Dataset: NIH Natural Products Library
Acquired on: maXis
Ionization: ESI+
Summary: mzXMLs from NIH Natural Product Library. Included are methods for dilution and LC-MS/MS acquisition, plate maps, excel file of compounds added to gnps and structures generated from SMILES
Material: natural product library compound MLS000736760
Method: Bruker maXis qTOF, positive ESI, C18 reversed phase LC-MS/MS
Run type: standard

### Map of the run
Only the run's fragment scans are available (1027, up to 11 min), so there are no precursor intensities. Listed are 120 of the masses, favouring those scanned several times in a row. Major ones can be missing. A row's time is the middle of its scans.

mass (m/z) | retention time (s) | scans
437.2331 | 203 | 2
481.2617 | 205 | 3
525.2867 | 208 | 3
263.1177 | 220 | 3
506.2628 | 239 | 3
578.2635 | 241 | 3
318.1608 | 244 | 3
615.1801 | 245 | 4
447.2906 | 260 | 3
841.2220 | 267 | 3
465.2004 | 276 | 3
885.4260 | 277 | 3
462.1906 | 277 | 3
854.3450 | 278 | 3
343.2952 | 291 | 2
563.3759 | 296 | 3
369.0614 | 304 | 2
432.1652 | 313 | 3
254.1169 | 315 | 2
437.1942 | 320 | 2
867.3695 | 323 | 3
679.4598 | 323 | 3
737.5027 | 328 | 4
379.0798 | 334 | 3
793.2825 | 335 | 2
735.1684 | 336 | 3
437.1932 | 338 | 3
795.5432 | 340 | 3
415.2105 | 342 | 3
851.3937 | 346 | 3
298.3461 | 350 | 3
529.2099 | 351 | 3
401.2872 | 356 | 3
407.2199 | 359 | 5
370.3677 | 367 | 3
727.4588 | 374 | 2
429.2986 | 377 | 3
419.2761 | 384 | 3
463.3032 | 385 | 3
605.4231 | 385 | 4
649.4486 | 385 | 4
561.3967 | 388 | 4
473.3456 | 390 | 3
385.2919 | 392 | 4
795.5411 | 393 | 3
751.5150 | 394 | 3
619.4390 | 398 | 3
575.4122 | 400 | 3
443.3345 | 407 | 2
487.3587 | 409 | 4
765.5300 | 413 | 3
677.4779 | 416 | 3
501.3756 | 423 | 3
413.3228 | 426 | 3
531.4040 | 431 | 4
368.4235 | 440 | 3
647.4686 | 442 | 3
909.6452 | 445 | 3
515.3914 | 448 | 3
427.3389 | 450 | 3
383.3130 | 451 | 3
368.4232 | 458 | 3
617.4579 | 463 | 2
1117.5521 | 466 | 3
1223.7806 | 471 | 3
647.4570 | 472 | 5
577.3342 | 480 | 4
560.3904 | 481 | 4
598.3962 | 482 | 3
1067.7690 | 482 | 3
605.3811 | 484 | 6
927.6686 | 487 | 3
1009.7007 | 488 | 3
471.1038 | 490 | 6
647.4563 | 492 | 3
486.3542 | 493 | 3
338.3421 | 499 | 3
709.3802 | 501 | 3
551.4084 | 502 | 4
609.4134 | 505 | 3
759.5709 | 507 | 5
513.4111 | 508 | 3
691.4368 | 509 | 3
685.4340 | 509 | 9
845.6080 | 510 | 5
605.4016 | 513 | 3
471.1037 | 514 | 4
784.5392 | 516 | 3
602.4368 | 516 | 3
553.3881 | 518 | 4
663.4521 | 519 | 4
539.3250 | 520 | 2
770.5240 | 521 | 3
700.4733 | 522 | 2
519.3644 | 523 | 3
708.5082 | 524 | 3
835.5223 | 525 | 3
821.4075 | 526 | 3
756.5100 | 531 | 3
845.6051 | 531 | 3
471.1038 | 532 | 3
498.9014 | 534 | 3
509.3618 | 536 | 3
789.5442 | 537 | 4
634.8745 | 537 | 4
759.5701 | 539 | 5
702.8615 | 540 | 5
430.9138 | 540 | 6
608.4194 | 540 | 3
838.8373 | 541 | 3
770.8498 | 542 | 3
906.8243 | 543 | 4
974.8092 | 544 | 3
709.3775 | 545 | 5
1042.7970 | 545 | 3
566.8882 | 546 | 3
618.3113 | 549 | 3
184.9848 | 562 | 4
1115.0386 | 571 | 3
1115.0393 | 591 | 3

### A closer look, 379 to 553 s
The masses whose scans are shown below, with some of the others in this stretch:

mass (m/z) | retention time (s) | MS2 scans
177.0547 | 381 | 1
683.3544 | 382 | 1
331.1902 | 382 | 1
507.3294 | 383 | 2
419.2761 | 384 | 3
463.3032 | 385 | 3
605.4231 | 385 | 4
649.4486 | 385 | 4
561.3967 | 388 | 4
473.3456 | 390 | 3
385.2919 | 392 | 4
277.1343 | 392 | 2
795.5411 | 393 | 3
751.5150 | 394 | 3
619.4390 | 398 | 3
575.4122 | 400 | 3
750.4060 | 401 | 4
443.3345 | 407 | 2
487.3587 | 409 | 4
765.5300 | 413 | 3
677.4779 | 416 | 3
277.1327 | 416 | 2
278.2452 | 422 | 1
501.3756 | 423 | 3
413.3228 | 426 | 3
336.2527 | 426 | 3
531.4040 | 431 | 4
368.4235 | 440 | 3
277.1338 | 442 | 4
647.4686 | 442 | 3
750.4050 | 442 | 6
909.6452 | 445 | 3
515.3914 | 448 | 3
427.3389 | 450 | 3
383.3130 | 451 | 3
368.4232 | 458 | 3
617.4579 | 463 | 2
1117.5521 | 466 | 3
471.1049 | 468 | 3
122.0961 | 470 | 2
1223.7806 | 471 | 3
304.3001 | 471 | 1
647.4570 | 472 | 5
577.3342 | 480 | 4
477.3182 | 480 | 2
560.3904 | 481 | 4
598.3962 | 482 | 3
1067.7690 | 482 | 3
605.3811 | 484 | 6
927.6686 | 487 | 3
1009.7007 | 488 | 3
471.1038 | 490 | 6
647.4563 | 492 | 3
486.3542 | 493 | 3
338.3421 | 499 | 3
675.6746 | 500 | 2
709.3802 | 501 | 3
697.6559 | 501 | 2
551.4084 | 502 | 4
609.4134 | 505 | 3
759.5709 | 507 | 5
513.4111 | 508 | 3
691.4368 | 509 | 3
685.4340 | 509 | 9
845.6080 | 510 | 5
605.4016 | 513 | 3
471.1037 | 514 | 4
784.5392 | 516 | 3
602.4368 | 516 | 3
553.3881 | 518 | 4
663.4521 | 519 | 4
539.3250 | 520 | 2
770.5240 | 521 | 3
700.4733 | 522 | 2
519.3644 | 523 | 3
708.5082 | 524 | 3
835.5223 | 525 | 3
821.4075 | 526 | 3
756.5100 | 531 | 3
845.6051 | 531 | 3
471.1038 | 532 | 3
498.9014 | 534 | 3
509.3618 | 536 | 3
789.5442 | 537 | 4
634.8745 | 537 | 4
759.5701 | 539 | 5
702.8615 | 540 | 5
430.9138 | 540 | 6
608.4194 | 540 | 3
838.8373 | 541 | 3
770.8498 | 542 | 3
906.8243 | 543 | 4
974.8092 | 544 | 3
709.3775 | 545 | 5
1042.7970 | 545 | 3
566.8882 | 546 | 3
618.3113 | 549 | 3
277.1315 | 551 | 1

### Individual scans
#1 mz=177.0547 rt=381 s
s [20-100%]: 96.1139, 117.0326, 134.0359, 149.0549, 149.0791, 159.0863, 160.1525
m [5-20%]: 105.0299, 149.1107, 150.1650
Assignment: C10H9O3+; most likely C10H8O3 as [M+H]+. No structure assigned. Some main peaks are unassigned, so the spectrum may be mixed.

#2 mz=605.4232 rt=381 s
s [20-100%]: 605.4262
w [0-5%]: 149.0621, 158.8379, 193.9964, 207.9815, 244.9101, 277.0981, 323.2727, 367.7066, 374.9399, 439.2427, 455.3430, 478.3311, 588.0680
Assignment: Ion formula probably C30H62NaO10+. Another ion of the same compound would help confirm this.

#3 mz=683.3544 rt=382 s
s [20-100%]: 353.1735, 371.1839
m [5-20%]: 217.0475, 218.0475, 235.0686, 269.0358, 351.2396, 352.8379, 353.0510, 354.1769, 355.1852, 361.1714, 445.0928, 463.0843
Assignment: C40H52NaO8+; most likely C20H26O4 as [2M+Na]+. No structure assigned. Another ion of the same compound would help confirm this.
Fragment ions:
- 217.0475 C10H10NaO4+
- 351.2396 C17H35O7+
- 355.1852 C20H28NaO4+
- 445.0928 C23H18NaO8+

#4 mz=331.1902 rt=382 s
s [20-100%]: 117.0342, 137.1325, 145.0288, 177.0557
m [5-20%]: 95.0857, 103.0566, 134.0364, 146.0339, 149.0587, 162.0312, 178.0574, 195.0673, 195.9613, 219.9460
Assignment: Comes out with scan 3, and the two masses fit one molecule, C20H26O4, as [2M+Na]+ there and [M+H]+ here. That would make the ion C20H27O4+.
Ranked candidates for C20H26O4 [M+H]+:
- 22% COc1cc(C=CC(=O)OC2CC3CCC2(C)C3(C)C)ccc1O
- 9% COc1ccc(C=CC(=O)OC2CC3CCC2(C)C3(C)C)cc1O
- 69% other
Fragment ions:
- 95.0857 C7H11+
- 117.0342 C8H5O+
- 137.1325 C10H17+
- 145.0288 C9H5O2+
- 149.0587 C9H9O2+
- 177.0557 C10H9O3+
- 195.0673 C10H11O4+

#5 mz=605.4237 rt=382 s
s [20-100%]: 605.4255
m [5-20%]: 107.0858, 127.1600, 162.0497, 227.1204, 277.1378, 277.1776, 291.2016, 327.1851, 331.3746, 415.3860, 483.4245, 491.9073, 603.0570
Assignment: Ion formula probably C30H62NaO10+. Another ion of the same compound would help confirm this.

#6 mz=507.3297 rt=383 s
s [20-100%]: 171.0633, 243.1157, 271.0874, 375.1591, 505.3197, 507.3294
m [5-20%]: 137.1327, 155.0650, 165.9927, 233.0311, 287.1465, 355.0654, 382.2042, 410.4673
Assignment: Ion formula probably C29H47O7+. This scan alone may not settle the call. Some main peaks are unassigned, so the spectrum may be mixed.

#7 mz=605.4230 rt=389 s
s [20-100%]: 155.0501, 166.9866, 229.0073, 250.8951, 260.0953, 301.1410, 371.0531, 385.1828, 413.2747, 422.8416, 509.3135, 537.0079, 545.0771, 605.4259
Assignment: Ion formula probably C30H62NaO10+. Another ion of the same compound would help confirm this. Some main peaks are unassigned, so the spectrum may be mixed.

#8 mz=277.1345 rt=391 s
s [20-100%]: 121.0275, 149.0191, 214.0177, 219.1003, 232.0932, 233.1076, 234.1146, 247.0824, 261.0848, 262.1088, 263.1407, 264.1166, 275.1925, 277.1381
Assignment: The ion is C18H17N2O+. Some main peaks are unassigned, so the spectrum may be mixed.

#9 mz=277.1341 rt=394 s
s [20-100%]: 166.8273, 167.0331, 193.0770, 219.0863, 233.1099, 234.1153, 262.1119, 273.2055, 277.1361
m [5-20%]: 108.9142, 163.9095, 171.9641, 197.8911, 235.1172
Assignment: Ion formula probably C18H17N2O+. Some main peaks are unassigned, so the spectrum may be mixed.

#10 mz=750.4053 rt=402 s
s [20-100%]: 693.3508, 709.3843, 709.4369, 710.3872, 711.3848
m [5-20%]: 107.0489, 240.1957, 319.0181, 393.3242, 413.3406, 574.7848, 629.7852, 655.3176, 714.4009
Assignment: Candidate ion formulas, none certain: C39H60NO13+, score 0.13.

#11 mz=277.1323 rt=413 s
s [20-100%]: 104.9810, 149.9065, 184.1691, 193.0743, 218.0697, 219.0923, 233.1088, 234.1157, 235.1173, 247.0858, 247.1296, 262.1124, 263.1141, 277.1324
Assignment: The ion is C18H17N2O+. This scan alone may not settle the call.
Fragment ions:
- 193.0743 C13H9N2+ (C5H8O lost)
- 219.0923 C15H11N2+ (C3H6O lost)
- 233.1088 C16H13N2+ (C2H4O lost)
- 247.0858 C16H11N2O+ (C2H6 lost)
- 277.1324 C18H17N2O+ precursor

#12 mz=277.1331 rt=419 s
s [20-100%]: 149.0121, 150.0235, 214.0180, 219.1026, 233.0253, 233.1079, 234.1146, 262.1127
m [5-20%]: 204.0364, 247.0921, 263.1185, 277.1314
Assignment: The ion is C18H17N2O+. Likely class: Indoles and derivatives.
Fragment ions:
- 233.1079 C16H13N2+ (C2H4O lost)
- 277.1314 C18H17N2O+ precursor

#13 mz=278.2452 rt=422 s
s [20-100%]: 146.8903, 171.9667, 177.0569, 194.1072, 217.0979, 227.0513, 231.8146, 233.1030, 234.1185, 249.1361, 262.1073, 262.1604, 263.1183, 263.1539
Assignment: Ion formula probably C16H33NNaO+. Another ion of the same compound would help confirm this. Some main peaks are unassigned, so the spectrum may be mixed.

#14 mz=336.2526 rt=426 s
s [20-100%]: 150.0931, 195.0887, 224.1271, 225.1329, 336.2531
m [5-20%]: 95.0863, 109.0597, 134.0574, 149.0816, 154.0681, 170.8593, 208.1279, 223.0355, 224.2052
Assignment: The ion is C20H34NO3+.
Fragment ions:
- 95.0863 C7H11+
- 150.0931 C9H12NO+
- 224.1271 C12H18NO3+
- 336.2531 C20H34NO3+ precursor

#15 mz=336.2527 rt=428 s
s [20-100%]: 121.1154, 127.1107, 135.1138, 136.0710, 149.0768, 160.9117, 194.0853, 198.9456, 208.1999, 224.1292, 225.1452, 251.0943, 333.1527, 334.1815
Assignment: The ion is C20H34NO3+. This scan alone may not settle the call. Some main peaks are unassigned, so the spectrum may be mixed.

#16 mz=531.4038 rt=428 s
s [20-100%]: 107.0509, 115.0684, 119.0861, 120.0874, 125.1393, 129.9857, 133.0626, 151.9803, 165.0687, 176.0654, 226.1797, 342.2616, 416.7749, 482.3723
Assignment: Ion formula probably C33H55O5+. This scan alone may not settle the call. Some main peaks are unassigned, so the spectrum may be mixed.

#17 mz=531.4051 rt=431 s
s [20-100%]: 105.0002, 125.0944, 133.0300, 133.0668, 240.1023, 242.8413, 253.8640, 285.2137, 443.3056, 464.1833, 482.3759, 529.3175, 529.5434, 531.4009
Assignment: Ion formula probably C33H55O5+. This scan alone may not settle the call. Some main peaks are unassigned, so the spectrum may be mixed.

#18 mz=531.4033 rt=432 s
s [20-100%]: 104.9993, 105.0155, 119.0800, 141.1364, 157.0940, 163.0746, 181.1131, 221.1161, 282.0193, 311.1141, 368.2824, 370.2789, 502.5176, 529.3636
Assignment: Ion formula probably C33H55O5+. This scan alone may not settle the call. Some main peaks are unassigned, so the spectrum may be mixed.

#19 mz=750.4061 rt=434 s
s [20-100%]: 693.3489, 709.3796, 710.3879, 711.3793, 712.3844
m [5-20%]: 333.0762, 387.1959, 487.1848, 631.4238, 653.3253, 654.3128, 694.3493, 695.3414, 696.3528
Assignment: Candidate ion formulas, none certain: C39H60NO13+, score 0.20.

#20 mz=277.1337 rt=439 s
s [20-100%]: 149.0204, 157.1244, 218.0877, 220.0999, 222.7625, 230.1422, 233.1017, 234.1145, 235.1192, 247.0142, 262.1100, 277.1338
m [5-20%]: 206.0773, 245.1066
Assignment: The ion is C18H17N2O+.

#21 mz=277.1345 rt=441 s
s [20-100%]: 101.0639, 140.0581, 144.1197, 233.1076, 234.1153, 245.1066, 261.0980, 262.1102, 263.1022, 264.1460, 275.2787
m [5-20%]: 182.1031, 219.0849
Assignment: The ion is C18H17N2O+.
Fragment ions:
- 233.1076 C16H13N2+ (C2H4O lost)
- 245.1066 C17H13N2+ (CH4O lost)

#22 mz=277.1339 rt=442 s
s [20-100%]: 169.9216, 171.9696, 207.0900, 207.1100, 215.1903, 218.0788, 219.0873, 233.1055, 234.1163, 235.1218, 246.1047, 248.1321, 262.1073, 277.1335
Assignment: The ion is C18H17N2O+.

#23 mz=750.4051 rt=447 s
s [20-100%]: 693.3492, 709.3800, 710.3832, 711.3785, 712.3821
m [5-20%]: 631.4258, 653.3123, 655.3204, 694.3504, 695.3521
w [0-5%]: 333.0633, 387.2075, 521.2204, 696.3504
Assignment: Candidate ion formulas, none certain: C39H60NO13+, score 0.20.

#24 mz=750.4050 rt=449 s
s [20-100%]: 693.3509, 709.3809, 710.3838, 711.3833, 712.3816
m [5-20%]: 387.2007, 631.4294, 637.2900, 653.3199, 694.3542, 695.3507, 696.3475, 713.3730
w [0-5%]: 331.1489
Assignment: Candidate ion formulas, none certain: C39H60NO13+, score 0.20.

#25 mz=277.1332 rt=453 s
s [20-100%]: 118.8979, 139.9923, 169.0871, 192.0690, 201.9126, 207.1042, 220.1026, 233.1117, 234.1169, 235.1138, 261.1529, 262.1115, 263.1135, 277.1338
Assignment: The ion is C18H17N2O+. Likely class: Indoles and derivatives.
Fragment ions:
- 235.1138 C17H15O+ (CH2N2 lost)
- 277.1338 C18H17N2O+ precursor

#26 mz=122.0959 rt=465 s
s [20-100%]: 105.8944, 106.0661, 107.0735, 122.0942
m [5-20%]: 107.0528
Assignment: C8H12N+; most likely C8H11N as [M+H]+. No structure assigned.
Ranked candidates for C8H11N [M+H]+:
- 49% N,N-Dimethylaniline, CN(C)c1ccccc1
- 4% 3,4-Dimethylaniline, Cc1ccc(N)cc1C
- 4% 3,5-Xylidine, Cc1cc(C)cc(N)c1
- 43% other
Fragment ions:
- 106.0661 C7H8N+ (CH4 lost)

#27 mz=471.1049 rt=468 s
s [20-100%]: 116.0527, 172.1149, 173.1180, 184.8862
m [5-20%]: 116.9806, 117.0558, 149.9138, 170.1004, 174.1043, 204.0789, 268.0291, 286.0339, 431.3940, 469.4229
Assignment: Candidate ion formulas, none certain: C19H23N2O10S+, score 0.16.

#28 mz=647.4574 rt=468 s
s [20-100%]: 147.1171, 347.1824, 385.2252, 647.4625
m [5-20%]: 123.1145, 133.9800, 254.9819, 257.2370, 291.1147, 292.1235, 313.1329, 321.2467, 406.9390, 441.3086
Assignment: The ion is C42H64O3P+. This scan alone may not settle the call.

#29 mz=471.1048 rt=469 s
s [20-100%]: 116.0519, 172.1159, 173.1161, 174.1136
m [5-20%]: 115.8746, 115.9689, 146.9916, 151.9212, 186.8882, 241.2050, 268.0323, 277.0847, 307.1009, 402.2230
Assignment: Candidate ion formulas, none certain: C19H23N2O10S+, score 0.15.

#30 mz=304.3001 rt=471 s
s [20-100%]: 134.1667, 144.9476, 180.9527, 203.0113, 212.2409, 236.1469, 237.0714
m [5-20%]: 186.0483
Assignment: Ion formula probably C21H38N+. Some main peaks are unassigned, so the spectrum may be mixed.

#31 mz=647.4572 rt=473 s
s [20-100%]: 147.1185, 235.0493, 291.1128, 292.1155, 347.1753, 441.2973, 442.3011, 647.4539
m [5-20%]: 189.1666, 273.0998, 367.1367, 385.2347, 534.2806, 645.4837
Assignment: The ion is C42H64O3P+. This scan alone may not settle the call.

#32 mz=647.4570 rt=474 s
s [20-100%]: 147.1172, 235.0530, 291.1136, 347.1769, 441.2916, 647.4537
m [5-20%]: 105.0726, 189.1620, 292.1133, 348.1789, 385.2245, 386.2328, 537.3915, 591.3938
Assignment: [M+H]+ of C42H63O3P; best candidate, uncertain: Irgafos 168, CC(C)(C)c1ccc(OP(Oc2ccc(C(C)(C)C)cc2C(C)(C)C)Oc2ccc(C(C)(C)C)cc2C(C)(C)C)c(C(C)(C)C)c1. Likely class: Benzene and substituted derivatives.
Ranked candidates for C42H63O3P [M+H]+:
- 65% Irgafos 168, CC(C)(C)c1ccc(OP(Oc2ccc(C(C)(C)C)cc2C(C)(C)C)Oc2ccc(C(C)(C)C)cc2C(C)(C)C)c(C(C)(C)C)c1
- 3% tris[2-tert-butyl-4-(2-methylpropyl)phenyl] phosphite, CC(C)Cc1ccc(OP(Oc2ccc(CC(C)C)cc2C(C)(C)C)Oc2ccc(CC(C)C)cc2C(C)(C)C)c(C(C)(C)C)c1
- 32% other
Fragment ions:
- 147.1172 C11H15+
- 291.1136 C16H20O3P+
- 591.3938 C38H56O3P+ (C4H8 lost)
- 647.4537 C42H64O3P+ precursor

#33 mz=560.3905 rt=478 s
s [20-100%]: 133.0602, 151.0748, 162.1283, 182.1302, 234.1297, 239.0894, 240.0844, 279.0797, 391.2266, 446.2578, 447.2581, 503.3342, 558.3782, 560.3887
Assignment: C31H55NNaO6+; most likely C31H55NO6 as [M+Na]+. No structure assigned. This scan alone may not settle the call.
Fragment ions:
- 162.1283 C11H16N+
- 234.1297 C17H16N+
- 446.2578 C23H37NNaO6+
- 503.3342 C28H48NaO6+ (C3H7N lost)
- 560.3887 C31H55NNaO6+ precursor

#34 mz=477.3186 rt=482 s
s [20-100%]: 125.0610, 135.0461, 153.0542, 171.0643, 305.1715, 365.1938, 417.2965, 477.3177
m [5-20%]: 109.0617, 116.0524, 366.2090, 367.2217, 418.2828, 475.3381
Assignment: C26H46NaO6+; most likely C26H46O6 as [M+Na]+. No structure assigned. This scan alone may not settle the call.
Fragment ions:
- 109.0617 C5H10NaO+
- 125.0610 C7H9O2+
- 135.0461 C8H7O2+
- 305.1715 C16H26NaO4+
- 365.1938 C18H30NaO6+
- 417.2965 C24H42NaO4+ (C2H4O2 lost)
- 477.3177 C26H46NaO6+ precursor

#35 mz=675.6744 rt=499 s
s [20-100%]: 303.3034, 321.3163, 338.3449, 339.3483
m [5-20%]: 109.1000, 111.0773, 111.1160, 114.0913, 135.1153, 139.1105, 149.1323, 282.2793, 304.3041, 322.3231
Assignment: The ion is C44H87N2O2+. Likely class: Fatty Acyls.
Fragment ions:
- 109.1000 C8H13+
- 111.1160 C8H15+
- 114.0913 C6H12NO+
- 139.1105 C9H15O+
- 149.1323 C11H17+
- 282.2793 C18H36NO+
- 321.3163 C22H41O+
- 338.3449 C22H44NO+

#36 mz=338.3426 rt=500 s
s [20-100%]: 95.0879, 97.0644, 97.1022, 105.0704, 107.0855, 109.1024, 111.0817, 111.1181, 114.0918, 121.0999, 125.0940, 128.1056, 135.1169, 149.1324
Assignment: Level 3: C22H43NO | [M+H]+ | FA 22:1 amide or isomer. The chain is known only by its carbons and double bonds. Compound class: fatty acid amide.
Fragment ions:
- 97.1022 C7H13+
- 107.0855 C8H11+
- 109.1024 C8H13+
- 111.0817 C7H11O+
- 114.0918 C6H12NO+
- 121.0999 C9H13+
- 128.1056 C7H14NO+
- 135.1169 C10H15+
- 149.1324 C11H17+

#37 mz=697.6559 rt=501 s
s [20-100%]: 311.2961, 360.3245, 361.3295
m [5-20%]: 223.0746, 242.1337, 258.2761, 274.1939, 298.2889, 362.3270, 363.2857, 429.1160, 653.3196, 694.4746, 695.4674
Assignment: Elutes with scan 36, and the two masses fit one molecule, C22H43NO, as [M+H]+ there and [2M+Na]+ here. The ion is then C44H86N2NaO2+.
Fragment ions:
- 311.2961 C20H39O2+

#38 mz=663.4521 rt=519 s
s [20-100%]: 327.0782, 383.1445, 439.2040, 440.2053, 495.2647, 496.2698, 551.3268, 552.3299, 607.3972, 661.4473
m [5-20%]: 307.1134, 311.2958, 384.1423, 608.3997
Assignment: Level 3: C42H63O4P | [M+H]+ | Tris(2,4-di-tert-butylphenyl)phosphate or isomer | c1cc(OP(=O)(Oc2ccc(C(C)(C)C)cc2C(C)(C)C)Oc2ccc(C(C)(C)C)cc2C(C)(C)C)c(C(C)(C)C)cc1C(C)(C)C. Class: Organic acids and derivatives > Organic phosphoric acids and derivatives.
Fragment ions:
- 383.1445 C22H24O4P+
- 439.2040 C26H32O4P+
- 495.2647 C30H40O4P+
- 551.3268 C34H48O4P+
- 607.3972 C38H56O4P+ (C4H8 lost)

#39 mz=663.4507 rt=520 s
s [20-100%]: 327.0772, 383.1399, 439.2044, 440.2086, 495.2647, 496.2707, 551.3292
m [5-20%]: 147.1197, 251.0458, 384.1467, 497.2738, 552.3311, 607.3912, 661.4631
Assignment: Tentative: Tris(2,4-di-tert-butylphenyl)phosphate (C42H63O4P, [M+H]+), CC(C)(C)c1ccc(OP(=O)(Oc2ccc(C(C)(C)C)cc2C(C)(C)C)Oc2ccc(C(C)(C)C)cc2C(C)(C)C)c(C(C)(C)C)c1, or a close isomer. (Organic acids and derivatives > Organic phosphoric acids and derivatives).
Fragment ions:
- 327.0772 C18H16O4P+
- 383.1399 C22H24O4P+
- 439.2044 C26H32O4P+
- 495.2647 C30H40O4P+
- 551.3292 C34H48O4P+
- 607.3912 C38H56O4P+ (C4H8 lost)

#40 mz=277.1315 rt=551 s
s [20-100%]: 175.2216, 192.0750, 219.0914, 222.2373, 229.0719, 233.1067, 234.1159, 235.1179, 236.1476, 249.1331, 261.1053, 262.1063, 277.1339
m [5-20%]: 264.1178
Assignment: The ion is C18H17N2O+.

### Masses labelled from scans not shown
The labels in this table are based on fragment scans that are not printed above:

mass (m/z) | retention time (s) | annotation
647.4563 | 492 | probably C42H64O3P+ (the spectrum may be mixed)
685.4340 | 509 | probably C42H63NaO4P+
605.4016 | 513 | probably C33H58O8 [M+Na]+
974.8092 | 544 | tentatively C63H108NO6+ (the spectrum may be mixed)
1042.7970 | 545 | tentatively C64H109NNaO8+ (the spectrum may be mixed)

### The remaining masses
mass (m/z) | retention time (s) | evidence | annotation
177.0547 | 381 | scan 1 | probably C10H8O3 [M+H]+ (the spectrum may be mixed)
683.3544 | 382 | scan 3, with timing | probably [2M+Na]+ of the molecule that gives 331.1902 (C20H26O4)
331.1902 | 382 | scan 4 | probably C20H26O4 [M+H]+
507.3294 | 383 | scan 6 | tentatively C29H47O7+ (the spectrum may be mixed), in a PEG-type series, so probably a contaminant
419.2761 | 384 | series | likely an ethoxylated polymer, in a series 44.026 Da apart in neutral mass
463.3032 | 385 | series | likely an ethoxylated polymer, in a series 44.026 Da apart in neutral mass
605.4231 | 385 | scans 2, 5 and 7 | tentatively C30H62NaO10+, in a PEG-type series, so probably a contaminant
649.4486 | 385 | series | likely an ethoxylated polymer, in a series 44.026 Da apart in neutral mass
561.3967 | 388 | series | likely an ethoxylated polymer, in a series 44.026 Da apart in neutral mass
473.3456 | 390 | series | likely an ethoxylated polymer, in a series 44.026 Da apart in neutral mass
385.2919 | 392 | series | likely an ethoxylated polymer, in a series 44.026 Da apart in neutral mass
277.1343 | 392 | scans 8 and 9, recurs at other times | probably C18H17N2O+ (the spectrum may be mixed) (perhaps background, or a peak's tail)
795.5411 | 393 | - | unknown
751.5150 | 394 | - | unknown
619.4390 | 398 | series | likely an ethoxylated polymer, in a series 44.026 Da apart in neutral mass
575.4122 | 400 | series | likely an ethoxylated polymer, in a series 44.026 Da apart in neutral mass
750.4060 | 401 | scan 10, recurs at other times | unknown (perhaps background, or a peak's tail)
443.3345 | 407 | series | likely an ethoxylated polymer, in a series 44.026 Da apart in neutral mass
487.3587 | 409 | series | likely an ethoxylated polymer, in a series 44.026 Da apart in neutral mass
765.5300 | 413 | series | likely an ethoxylated polymer, in a series 44.026 Da apart in neutral mass
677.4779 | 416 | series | likely an ethoxylated polymer, in a series 44.026 Da apart in neutral mass
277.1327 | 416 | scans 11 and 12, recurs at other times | probably C18H17N2O+ (perhaps background, or a peak's tail)
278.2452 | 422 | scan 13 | tentatively C16H33NNaO+ (the spectrum may be mixed)
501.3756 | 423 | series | likely an ethoxylated polymer, in a series 44.026 Da apart in neutral mass
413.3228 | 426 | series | likely an ethoxylated polymer, in a series 44.026 Da apart in neutral mass
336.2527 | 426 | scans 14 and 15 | C20H34NO3+
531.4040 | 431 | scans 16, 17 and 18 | tentatively C33H55O5+ (the spectrum may be mixed)
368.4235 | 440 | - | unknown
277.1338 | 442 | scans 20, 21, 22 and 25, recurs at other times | probably C18H17N2O+ (perhaps background, or a peak's tail)
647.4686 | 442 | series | likely an ethoxylated polymer, in a series 44.026 Da apart in neutral mass
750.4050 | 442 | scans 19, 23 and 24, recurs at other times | unknown (perhaps background, or a peak's tail)
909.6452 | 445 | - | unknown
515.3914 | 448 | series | likely an ethoxylated polymer, in a series 44.026 Da apart in neutral mass
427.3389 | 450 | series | likely an ethoxylated polymer, in a series 44.026 Da apart in neutral mass
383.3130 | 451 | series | likely an ethoxylated polymer, in a series 44.026 Da apart in neutral mass
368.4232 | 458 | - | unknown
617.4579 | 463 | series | likely an ethoxylated polymer, in a series 44.026 Da apart in neutral mass
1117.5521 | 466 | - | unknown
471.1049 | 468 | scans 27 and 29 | unknown
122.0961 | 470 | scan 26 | probably C8H11N [M+H]+
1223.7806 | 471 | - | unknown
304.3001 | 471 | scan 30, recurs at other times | tentatively C21H38N+ (the spectrum may be mixed) (perhaps background, or a peak's tail)
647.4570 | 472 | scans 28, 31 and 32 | tentatively Irgafos 168, C42H63O3P [M+H]+, usually a lab contaminant
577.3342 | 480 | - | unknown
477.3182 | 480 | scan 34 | probably C26H46O6 [M+Na]+
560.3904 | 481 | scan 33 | probably C31H55NO6 [M+Na]+
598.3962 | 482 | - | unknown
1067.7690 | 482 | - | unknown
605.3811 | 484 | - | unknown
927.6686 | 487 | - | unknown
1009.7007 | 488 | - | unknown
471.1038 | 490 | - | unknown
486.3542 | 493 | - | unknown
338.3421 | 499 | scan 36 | tentatively FA 22:1 amide or an isomer, C22H43NO [M+H]+, usually a lab contaminant
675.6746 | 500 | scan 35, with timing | probably [2M+H]+ of the molecule that gives 338.3421 (tentatively FA 22:1 amide or an isomer), usually a lab contaminant
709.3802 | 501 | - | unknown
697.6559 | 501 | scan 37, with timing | probably [2M+Na]+ of the molecule that gives 338.3421 (tentatively FA 22:1 amide or an isomer), usually a lab contaminant
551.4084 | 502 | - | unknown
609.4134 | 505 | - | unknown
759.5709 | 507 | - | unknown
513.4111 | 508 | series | likely an ethoxylated polymer, in a series 44.026 Da apart in neutral mass
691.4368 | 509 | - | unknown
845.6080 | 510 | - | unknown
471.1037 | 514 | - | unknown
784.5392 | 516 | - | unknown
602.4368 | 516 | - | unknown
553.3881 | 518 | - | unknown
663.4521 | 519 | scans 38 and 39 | tentatively Tris(2,4-di-tert-butylphenyl)phosphate or an isomer, C42H63O4P [M+H]+, usually a lab contaminant
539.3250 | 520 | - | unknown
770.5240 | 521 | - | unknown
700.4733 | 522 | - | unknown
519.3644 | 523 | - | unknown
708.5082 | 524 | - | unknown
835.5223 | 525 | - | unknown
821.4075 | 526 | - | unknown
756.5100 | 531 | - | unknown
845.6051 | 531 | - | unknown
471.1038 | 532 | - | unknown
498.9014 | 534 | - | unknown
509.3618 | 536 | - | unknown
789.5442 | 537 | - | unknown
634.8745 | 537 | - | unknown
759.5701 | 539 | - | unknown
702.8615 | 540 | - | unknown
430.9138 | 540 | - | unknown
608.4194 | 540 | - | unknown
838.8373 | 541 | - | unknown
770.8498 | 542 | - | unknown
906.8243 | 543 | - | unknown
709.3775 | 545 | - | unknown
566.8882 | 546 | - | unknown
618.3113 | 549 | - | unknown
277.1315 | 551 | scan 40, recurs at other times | probably C18H17N2O+ (perhaps background, or a peak's tail)

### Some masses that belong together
- At 382 s, 2 masses probably come from one molecule, C20H26O4: 331.1902 [M+H]+ and 683.3544 [2M+Na]+.
- At 499 s, 3 masses probably come from one molecule, tentatively FA 22:1 amide or an isomer (C22H43NO), usually a lab contaminant: 338.3421 [M+H]+, 675.6746 [2M+H]+ and 697.6559 [2M+Na]+.